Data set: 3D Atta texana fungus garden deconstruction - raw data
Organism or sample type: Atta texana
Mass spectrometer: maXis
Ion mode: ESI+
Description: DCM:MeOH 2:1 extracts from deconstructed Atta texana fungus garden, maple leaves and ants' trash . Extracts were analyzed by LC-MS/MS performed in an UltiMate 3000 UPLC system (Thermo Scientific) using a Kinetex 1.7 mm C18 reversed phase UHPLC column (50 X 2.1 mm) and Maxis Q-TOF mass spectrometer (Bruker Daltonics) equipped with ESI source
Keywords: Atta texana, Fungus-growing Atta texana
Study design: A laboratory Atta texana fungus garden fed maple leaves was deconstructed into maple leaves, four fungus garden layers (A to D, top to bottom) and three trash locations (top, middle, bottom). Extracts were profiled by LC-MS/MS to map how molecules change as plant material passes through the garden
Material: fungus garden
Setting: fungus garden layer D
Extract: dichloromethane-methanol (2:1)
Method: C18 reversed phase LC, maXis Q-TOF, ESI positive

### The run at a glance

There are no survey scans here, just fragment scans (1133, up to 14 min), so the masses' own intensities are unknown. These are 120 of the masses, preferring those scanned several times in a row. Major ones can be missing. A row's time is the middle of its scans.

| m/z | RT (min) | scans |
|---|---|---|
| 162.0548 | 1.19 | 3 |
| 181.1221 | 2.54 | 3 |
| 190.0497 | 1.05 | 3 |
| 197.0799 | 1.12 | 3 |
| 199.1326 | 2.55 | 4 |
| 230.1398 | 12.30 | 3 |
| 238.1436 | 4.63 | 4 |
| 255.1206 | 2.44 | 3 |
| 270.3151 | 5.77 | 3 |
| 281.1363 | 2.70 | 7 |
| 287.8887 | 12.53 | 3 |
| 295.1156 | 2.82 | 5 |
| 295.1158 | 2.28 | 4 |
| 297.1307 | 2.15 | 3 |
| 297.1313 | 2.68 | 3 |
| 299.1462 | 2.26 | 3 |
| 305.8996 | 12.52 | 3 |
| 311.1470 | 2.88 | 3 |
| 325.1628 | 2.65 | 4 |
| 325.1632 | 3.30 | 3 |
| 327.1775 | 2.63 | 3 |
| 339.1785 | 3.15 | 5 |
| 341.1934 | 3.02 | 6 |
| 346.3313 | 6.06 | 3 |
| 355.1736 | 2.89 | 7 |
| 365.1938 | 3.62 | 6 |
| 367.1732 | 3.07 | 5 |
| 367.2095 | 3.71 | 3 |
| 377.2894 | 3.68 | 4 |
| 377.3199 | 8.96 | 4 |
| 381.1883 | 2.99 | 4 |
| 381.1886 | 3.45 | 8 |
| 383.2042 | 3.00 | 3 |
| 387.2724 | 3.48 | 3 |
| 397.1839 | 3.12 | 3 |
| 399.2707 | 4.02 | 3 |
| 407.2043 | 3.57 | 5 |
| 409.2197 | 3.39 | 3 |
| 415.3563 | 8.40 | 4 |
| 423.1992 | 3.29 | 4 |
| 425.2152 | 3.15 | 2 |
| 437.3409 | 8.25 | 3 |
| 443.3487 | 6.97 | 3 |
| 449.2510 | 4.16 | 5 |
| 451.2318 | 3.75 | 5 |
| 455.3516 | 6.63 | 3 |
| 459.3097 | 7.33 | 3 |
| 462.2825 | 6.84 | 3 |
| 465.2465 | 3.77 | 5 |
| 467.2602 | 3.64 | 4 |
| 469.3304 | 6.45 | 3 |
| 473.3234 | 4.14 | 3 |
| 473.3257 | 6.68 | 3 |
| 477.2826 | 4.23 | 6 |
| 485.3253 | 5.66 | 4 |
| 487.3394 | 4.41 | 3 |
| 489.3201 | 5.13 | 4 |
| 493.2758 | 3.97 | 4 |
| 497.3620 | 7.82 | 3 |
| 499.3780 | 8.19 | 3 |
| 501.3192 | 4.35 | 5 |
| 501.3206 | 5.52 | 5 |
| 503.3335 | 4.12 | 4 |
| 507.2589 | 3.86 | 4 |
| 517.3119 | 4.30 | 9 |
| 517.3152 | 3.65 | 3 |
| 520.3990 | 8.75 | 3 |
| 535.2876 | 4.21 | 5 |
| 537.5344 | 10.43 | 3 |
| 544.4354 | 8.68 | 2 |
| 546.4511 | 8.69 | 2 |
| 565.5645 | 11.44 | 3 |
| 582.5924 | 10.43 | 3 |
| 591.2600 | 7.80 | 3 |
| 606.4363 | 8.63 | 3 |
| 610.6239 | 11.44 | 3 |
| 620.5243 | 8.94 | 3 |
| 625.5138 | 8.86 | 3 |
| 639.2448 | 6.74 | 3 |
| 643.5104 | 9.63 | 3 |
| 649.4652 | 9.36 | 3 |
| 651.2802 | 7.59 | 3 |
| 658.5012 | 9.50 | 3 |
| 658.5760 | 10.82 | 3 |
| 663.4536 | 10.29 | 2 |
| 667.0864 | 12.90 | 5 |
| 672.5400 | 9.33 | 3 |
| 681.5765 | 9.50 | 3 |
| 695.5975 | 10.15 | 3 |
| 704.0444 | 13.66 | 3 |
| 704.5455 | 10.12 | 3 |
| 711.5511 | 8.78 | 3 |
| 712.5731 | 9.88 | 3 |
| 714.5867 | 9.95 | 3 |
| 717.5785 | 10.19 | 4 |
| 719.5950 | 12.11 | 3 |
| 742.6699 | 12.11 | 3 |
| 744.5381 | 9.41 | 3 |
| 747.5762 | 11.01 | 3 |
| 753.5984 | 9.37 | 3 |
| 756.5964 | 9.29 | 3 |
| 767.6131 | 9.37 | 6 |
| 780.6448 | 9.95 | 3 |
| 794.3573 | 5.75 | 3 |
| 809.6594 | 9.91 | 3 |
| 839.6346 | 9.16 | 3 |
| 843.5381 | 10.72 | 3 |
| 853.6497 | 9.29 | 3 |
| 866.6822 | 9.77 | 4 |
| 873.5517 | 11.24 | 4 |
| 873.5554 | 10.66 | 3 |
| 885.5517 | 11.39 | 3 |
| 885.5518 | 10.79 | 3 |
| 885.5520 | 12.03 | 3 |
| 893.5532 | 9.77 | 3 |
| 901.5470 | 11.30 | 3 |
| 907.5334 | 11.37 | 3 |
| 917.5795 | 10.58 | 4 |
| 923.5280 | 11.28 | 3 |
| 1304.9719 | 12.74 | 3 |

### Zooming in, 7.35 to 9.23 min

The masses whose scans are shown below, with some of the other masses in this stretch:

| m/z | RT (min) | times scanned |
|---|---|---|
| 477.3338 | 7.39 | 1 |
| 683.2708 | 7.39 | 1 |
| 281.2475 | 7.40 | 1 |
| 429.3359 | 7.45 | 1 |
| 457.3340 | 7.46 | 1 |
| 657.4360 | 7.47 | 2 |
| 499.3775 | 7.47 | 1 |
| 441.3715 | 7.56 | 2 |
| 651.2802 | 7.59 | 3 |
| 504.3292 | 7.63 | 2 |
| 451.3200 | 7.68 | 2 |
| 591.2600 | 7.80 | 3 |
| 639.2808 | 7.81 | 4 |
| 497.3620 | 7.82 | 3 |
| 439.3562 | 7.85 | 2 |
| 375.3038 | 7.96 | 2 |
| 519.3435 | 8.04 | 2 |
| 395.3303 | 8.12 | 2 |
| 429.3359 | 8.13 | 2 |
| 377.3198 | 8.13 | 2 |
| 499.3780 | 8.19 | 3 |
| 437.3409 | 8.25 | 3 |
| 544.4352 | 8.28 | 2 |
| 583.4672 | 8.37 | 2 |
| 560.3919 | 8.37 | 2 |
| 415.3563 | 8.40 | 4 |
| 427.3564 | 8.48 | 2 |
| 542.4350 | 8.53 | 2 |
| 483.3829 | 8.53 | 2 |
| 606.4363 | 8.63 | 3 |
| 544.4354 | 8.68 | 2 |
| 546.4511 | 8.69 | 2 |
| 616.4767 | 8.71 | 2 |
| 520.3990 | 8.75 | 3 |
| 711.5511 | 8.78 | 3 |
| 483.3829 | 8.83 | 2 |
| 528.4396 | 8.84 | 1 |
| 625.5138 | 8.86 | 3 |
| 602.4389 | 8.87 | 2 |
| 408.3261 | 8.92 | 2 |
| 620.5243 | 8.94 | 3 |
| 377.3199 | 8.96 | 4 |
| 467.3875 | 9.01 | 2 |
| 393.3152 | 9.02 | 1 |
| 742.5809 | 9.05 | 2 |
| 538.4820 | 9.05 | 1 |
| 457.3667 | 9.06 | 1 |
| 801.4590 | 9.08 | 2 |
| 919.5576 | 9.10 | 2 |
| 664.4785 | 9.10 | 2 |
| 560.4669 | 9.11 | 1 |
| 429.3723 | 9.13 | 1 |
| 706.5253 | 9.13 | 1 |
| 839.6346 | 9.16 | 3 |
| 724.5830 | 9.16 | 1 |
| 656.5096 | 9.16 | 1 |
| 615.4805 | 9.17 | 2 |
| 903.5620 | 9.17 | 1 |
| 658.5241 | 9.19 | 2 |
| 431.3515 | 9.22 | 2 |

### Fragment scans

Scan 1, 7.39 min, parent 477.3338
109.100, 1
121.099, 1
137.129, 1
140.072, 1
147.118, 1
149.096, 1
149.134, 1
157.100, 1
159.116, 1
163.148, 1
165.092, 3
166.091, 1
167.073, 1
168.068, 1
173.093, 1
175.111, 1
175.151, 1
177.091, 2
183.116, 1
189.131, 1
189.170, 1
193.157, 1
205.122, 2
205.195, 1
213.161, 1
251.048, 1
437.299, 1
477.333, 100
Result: Tentative composition C30H46NaO3+. This scan alone may not settle the call.

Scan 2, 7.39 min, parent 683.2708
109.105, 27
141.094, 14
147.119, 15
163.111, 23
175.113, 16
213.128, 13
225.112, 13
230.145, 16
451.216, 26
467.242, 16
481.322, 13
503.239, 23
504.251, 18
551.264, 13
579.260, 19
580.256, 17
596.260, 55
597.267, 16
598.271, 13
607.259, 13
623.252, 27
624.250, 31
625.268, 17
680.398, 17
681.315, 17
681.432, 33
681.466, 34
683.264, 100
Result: Losses from the precursor: C2H4O2 to 623.252. No formula scored well. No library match.

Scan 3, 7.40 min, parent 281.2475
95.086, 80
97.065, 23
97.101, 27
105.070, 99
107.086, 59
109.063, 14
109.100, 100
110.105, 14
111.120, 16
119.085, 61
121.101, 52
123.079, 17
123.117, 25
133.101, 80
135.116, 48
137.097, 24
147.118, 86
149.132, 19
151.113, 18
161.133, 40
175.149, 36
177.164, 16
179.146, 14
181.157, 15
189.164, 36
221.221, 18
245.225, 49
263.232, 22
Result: Likely formula C18H32O2 ([M+H]+, ion C18H33O2+). (p = 0.79).
Annotated peaks:
- 97.065 C6H9O+
- 97.101 C7H13+
- 105.070 C8H9+
- 107.086 C8H11+
- 109.100 C8H13+
- 119.085 C9H11+
- 123.117 C9H15+
- 133.101 C10H13+
- 135.116 C10H15+
- 137.097 C9H13O+
- 147.118 C11H15+
- 149.132 C11H17+
- 177.164 C13H21+
- 245.225 C18H29+ (loss of 2 H2O)

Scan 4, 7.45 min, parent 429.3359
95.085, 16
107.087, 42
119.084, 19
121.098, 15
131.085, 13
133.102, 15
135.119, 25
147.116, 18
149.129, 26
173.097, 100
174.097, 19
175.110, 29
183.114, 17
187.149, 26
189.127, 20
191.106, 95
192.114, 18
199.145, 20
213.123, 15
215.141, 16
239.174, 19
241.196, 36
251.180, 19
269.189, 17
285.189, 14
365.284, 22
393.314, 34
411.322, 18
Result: Composition C28H45O3+; not identified further. This scan alone may not settle the call.

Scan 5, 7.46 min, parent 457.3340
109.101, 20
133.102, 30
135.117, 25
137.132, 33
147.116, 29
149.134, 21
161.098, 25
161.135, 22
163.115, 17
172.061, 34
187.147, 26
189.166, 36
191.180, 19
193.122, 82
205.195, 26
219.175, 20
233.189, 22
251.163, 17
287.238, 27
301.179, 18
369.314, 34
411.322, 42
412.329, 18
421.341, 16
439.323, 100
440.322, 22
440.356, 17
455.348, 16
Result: Tentative composition C26H49O4S+.

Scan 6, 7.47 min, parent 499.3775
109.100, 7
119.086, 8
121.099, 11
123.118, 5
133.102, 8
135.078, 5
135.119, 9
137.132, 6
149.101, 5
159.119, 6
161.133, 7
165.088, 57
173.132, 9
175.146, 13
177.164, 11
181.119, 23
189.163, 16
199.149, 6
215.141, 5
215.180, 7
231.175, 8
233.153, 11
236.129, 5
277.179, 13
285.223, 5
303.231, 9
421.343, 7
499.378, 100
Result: Tentative composition C32H51O4+.

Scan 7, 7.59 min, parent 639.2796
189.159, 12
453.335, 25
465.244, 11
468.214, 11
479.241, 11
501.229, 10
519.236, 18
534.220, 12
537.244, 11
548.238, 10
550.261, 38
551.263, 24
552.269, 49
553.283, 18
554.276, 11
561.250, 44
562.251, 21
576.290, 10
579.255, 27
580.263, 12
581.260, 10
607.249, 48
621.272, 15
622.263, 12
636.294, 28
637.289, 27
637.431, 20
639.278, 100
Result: Tentative composition C35H43O11+.

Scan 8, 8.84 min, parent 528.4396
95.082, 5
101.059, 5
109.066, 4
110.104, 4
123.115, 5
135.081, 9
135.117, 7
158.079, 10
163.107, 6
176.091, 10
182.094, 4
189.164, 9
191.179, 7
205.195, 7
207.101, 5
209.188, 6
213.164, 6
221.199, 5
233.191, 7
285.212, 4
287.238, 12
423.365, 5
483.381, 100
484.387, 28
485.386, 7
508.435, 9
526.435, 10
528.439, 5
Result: Tentative composition C34H58NO3+. (p = 0.83).
Annotated peaks:
- 101.059 C5H9O2+
- 135.081 C9H11O+
- 135.117 C10H15+
- 189.164 C14H21+
- 191.179 C14H23+
- 205.195 C15H25+
- 207.101 C12H15O3+
- 213.164 C16H21+
- 287.238 C20H31O+
- 483.381 C32H51O3+ (loss of C2H7N)
- 528.439 precursor

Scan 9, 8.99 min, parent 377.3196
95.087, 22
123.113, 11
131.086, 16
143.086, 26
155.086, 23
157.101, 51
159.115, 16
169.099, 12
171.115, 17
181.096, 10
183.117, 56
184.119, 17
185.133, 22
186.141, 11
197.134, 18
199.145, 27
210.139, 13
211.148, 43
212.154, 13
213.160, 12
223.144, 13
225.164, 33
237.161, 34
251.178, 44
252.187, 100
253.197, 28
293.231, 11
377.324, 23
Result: Tentative composition C28H41+. (p = 0.73).
Annotated peaks:
- 131.086 C10H11+
- 143.086 C11H11+
- 155.086 C12H11+
- 157.101 C12H13+
- 183.117 C14H15+
- 185.133 C14H17+
- 186.141 C14H18+•
- 211.148 C16H19+
- 225.164 C17H21+
- 251.178 C19H23+
- 252.187 C19H24+•
- 377.324 precursor
Structure candidates, most likely first:
- CC(C)C(C)C=CC(C)C1CC=C2C3=C(CCC21C)C1(C)CCC(O)CC1=CC3 as [M+H-H2O]+ 0.08
- CC(C)C(C)C=CC(C)C1CCC2C3=CC=C4C=CCCC4(C)C3=CCC21C as [M+H]+ 0.07
- other 0.85

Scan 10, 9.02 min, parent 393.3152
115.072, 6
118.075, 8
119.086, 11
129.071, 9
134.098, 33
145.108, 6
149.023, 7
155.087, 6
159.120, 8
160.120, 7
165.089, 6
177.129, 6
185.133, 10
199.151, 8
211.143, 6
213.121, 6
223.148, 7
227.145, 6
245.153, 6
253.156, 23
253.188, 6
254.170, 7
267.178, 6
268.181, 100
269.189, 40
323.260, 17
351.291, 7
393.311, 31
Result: Tentative composition C28H41O+. (p = 0.50).
Annotated peaks:
- 119.086 C9H11+
- 185.133 C14H17+
- 223.148 C17H19+
- 268.181 C19H24O+•
- 269.189 C19H25O+
- 393.311 precursor

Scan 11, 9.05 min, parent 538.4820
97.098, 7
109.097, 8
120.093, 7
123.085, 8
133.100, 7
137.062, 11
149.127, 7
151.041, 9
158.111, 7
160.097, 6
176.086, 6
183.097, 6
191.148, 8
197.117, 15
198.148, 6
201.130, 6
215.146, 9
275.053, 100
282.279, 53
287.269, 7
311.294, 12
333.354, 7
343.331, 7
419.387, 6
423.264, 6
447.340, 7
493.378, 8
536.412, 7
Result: Tentative composition C33H64NO4+. Much of the strong signal is not assigned to this ion.

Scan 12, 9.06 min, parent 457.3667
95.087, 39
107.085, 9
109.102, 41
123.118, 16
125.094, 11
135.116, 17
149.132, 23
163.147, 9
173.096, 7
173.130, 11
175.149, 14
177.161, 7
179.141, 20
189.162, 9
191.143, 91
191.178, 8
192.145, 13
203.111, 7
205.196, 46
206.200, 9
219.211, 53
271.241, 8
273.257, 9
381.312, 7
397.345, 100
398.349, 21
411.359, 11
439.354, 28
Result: Losses from the precursor: C2H4O2 to 397.345. Small ions: 149.132 C11H17+, 135.116 C10H15+, 107.085 C8H11+. No formula scored well. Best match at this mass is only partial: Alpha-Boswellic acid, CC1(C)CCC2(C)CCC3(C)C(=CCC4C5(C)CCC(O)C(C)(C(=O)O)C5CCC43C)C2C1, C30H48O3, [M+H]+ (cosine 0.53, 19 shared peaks).

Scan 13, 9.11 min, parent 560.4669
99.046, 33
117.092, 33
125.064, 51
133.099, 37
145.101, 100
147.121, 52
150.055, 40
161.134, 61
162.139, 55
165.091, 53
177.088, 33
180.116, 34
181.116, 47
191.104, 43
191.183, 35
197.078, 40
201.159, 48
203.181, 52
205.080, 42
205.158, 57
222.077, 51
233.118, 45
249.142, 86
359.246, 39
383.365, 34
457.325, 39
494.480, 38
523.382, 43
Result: Tentative composition C35H62NO4+.

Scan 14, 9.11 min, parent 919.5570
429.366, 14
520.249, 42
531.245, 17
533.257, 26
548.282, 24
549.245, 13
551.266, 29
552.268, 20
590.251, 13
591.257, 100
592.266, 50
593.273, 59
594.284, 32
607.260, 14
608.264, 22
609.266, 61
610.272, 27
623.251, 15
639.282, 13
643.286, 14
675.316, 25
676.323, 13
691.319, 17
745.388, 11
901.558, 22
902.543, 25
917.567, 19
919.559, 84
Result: Tentative composition C55H75N4O8+. (p = 0.58).
Annotated peaks:
- 520.249 C34H34NO4+
- 531.245 C26H35N4O8+
- 533.257 C33H33N4O3+
- 548.282 C36H38NO4+
- 549.245 C32H37O8+
- 552.268 C30H38N3O7+
- 608.264 C37H38NO7+
- 623.251 C35H35N4O7+
- 639.282 C36H39N4O7+
- 643.286 C36H41N3O8+•
- 675.316 C40H43N4O6+
- 676.323 C42H46NO7+
- 919.559 precursor

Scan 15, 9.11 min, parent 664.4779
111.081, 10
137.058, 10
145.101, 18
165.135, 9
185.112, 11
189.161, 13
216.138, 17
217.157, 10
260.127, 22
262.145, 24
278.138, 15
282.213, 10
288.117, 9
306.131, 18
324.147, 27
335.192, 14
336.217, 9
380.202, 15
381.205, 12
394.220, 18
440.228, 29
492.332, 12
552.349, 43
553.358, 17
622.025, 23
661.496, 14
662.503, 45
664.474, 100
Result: Small ions: 145.101 C11H13+. No formula scored well. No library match.

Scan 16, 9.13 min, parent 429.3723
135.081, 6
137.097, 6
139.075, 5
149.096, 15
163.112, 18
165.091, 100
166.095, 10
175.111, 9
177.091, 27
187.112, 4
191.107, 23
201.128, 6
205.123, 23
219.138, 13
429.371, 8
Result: Likely formula C29H48O2 ([M+H]+, ion C29H49O2+). (p = 0.72). Likely class: Prenol lipids.
Annotated peaks:
- 135.081 C9H11O+
- 137.097 C9H13O+
- 139.075 C8H11O2+
- 149.096 C10H13O+
- 163.112 C11H15O+
- 165.091 C10H13O2+
- 175.111 C12H15O+
- 177.091 C11H13O2+
- 187.112 C13H15O+
- 191.107 C12H15O2+
- 201.128 C14H17O+
- 205.123 C13H17O2+
- 219.138 C14H19O2+
- 429.371 precursor

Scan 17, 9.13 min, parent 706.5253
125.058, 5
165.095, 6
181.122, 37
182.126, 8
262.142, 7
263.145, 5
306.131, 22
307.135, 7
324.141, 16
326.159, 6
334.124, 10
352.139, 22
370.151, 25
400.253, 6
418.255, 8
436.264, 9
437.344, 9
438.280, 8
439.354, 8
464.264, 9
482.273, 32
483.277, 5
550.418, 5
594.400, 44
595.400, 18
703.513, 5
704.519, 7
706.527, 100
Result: No formula scored well. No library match.

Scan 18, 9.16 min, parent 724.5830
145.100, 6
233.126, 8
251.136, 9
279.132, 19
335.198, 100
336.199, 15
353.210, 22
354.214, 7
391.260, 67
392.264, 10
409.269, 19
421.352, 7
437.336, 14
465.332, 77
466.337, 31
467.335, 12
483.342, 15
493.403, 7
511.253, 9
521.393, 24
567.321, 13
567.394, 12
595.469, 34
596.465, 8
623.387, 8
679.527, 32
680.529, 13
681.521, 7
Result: Losses from the precursor: C2H7N to 679.527. Small ions: 145.100 C11H13+. Ranked ion formulas (unconfirmed): C39H83NO8P+, score 0.23. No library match.

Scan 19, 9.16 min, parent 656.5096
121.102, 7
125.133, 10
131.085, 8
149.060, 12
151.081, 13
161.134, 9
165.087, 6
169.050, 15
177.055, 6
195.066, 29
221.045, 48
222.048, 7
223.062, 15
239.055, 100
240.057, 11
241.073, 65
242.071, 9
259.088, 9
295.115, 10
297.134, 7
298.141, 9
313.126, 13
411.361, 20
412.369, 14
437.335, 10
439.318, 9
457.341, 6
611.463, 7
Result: Tentative composition C37H70NO8+. (p = 0.51).
Annotated peaks:
- 125.133 C9H17+
- 131.085 C10H11+
- 149.060 C9H9O2+
- 169.050 C8H9O4+
- 177.055 C10H9O3+
- 221.045 C11H9O5+
- 239.055 C11H11O6+
- 297.134 C15H21O6+

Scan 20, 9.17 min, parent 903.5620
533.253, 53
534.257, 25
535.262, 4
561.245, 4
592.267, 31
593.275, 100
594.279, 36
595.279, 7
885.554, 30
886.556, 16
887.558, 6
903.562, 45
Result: Tentative composition C55H75N4O7+. (p = 0.63).
Annotated peaks:
- 592.267 C37H38NO6+
- 593.275 C35H37N4O5+
- 885.554 C55H73N4O6+ (loss of H2O)
- 886.556 C55H74N4O6+•
- 903.562 precursor

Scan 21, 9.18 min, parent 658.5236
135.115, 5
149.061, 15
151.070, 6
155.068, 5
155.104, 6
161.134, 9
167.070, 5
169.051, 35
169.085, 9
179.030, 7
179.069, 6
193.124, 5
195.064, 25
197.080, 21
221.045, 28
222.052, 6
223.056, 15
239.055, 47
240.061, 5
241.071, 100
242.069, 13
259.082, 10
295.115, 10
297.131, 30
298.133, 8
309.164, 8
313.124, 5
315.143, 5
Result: Tentative composition C37H72NO8+. (p = 0.55).
Annotated peaks:
- 167.070 C9H11O3+
- 169.051 C11H7NO+•
- 169.085 C9H13O3+
- 179.069 C10H11O3+
- 195.064 C10H11O4+
- 197.080 C10H13O4+
- 221.045 C11H9O5+
- 239.055 C11H11O6+
- 241.071 C11H13O6+
- 259.082 C11H15O7+
- 315.143 C15H23O7+

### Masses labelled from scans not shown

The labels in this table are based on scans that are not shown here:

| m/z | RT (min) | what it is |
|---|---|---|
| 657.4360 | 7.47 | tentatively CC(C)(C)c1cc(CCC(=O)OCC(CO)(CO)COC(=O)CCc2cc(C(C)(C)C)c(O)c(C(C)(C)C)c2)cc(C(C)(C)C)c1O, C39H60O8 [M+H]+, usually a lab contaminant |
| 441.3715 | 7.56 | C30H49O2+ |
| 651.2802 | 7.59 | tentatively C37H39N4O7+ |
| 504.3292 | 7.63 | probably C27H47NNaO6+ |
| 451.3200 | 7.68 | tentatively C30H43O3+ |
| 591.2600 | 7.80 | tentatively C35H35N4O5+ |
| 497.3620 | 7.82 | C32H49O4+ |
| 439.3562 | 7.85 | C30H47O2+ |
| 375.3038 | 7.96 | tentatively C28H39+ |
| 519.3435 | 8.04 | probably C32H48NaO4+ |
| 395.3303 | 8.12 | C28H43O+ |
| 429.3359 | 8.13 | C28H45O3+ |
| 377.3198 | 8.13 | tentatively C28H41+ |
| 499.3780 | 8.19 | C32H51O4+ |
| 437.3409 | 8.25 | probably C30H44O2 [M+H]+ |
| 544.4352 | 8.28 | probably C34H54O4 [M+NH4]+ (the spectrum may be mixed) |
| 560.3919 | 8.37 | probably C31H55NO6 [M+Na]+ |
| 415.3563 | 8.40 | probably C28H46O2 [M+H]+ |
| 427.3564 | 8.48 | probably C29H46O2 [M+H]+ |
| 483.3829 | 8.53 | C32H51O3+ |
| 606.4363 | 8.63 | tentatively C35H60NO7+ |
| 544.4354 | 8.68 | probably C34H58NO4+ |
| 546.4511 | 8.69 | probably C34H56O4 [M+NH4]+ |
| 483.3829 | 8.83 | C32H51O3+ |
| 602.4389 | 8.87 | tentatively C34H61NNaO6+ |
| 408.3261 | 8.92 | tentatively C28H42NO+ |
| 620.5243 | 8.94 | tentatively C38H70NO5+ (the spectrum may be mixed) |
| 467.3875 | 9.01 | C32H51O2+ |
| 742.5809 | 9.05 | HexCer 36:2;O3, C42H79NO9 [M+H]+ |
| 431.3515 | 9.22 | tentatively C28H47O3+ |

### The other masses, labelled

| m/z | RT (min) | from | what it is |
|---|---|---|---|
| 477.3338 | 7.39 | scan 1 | tentatively C30H46NaO3+ |
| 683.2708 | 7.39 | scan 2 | not assigned |
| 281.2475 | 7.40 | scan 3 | probably C18H32O2 [M+H]+ |
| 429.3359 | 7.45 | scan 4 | probably C28H45O3+ |
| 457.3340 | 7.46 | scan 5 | tentatively C26H49O4S+ |
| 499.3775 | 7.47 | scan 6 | tentatively C32H51O4+ |
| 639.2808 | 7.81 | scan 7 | tentatively C35H43O11+ |
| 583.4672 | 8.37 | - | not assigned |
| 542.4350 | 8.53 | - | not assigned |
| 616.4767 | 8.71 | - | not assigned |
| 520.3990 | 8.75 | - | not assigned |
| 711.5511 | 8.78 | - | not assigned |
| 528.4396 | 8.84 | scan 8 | tentatively C34H58NO3+ |
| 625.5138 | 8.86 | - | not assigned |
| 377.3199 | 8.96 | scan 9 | tentatively C28H41+ |
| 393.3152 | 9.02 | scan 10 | tentatively C28H41O+ |
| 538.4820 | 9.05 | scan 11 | tentatively C33H64NO4+ (the spectrum may be mixed) |
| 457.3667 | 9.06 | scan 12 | not assigned |
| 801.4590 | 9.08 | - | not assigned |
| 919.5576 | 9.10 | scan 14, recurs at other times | tentatively C55H75N4O8+ (perhaps background, or a peak's tail) |
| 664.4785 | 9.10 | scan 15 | not assigned |
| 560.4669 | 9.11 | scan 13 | tentatively C35H62NO4+ |
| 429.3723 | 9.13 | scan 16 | probably C29H48O2 [M+H]+ |
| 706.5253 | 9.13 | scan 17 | not assigned |
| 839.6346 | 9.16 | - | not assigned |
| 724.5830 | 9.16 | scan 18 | not assigned |
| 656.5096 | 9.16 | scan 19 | tentatively C37H70NO8+ |
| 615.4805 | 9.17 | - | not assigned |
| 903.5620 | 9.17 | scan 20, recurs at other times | tentatively C55H75N4O7+ (perhaps background, or a peak's tail) |
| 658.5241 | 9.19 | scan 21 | tentatively C37H72NO8+ |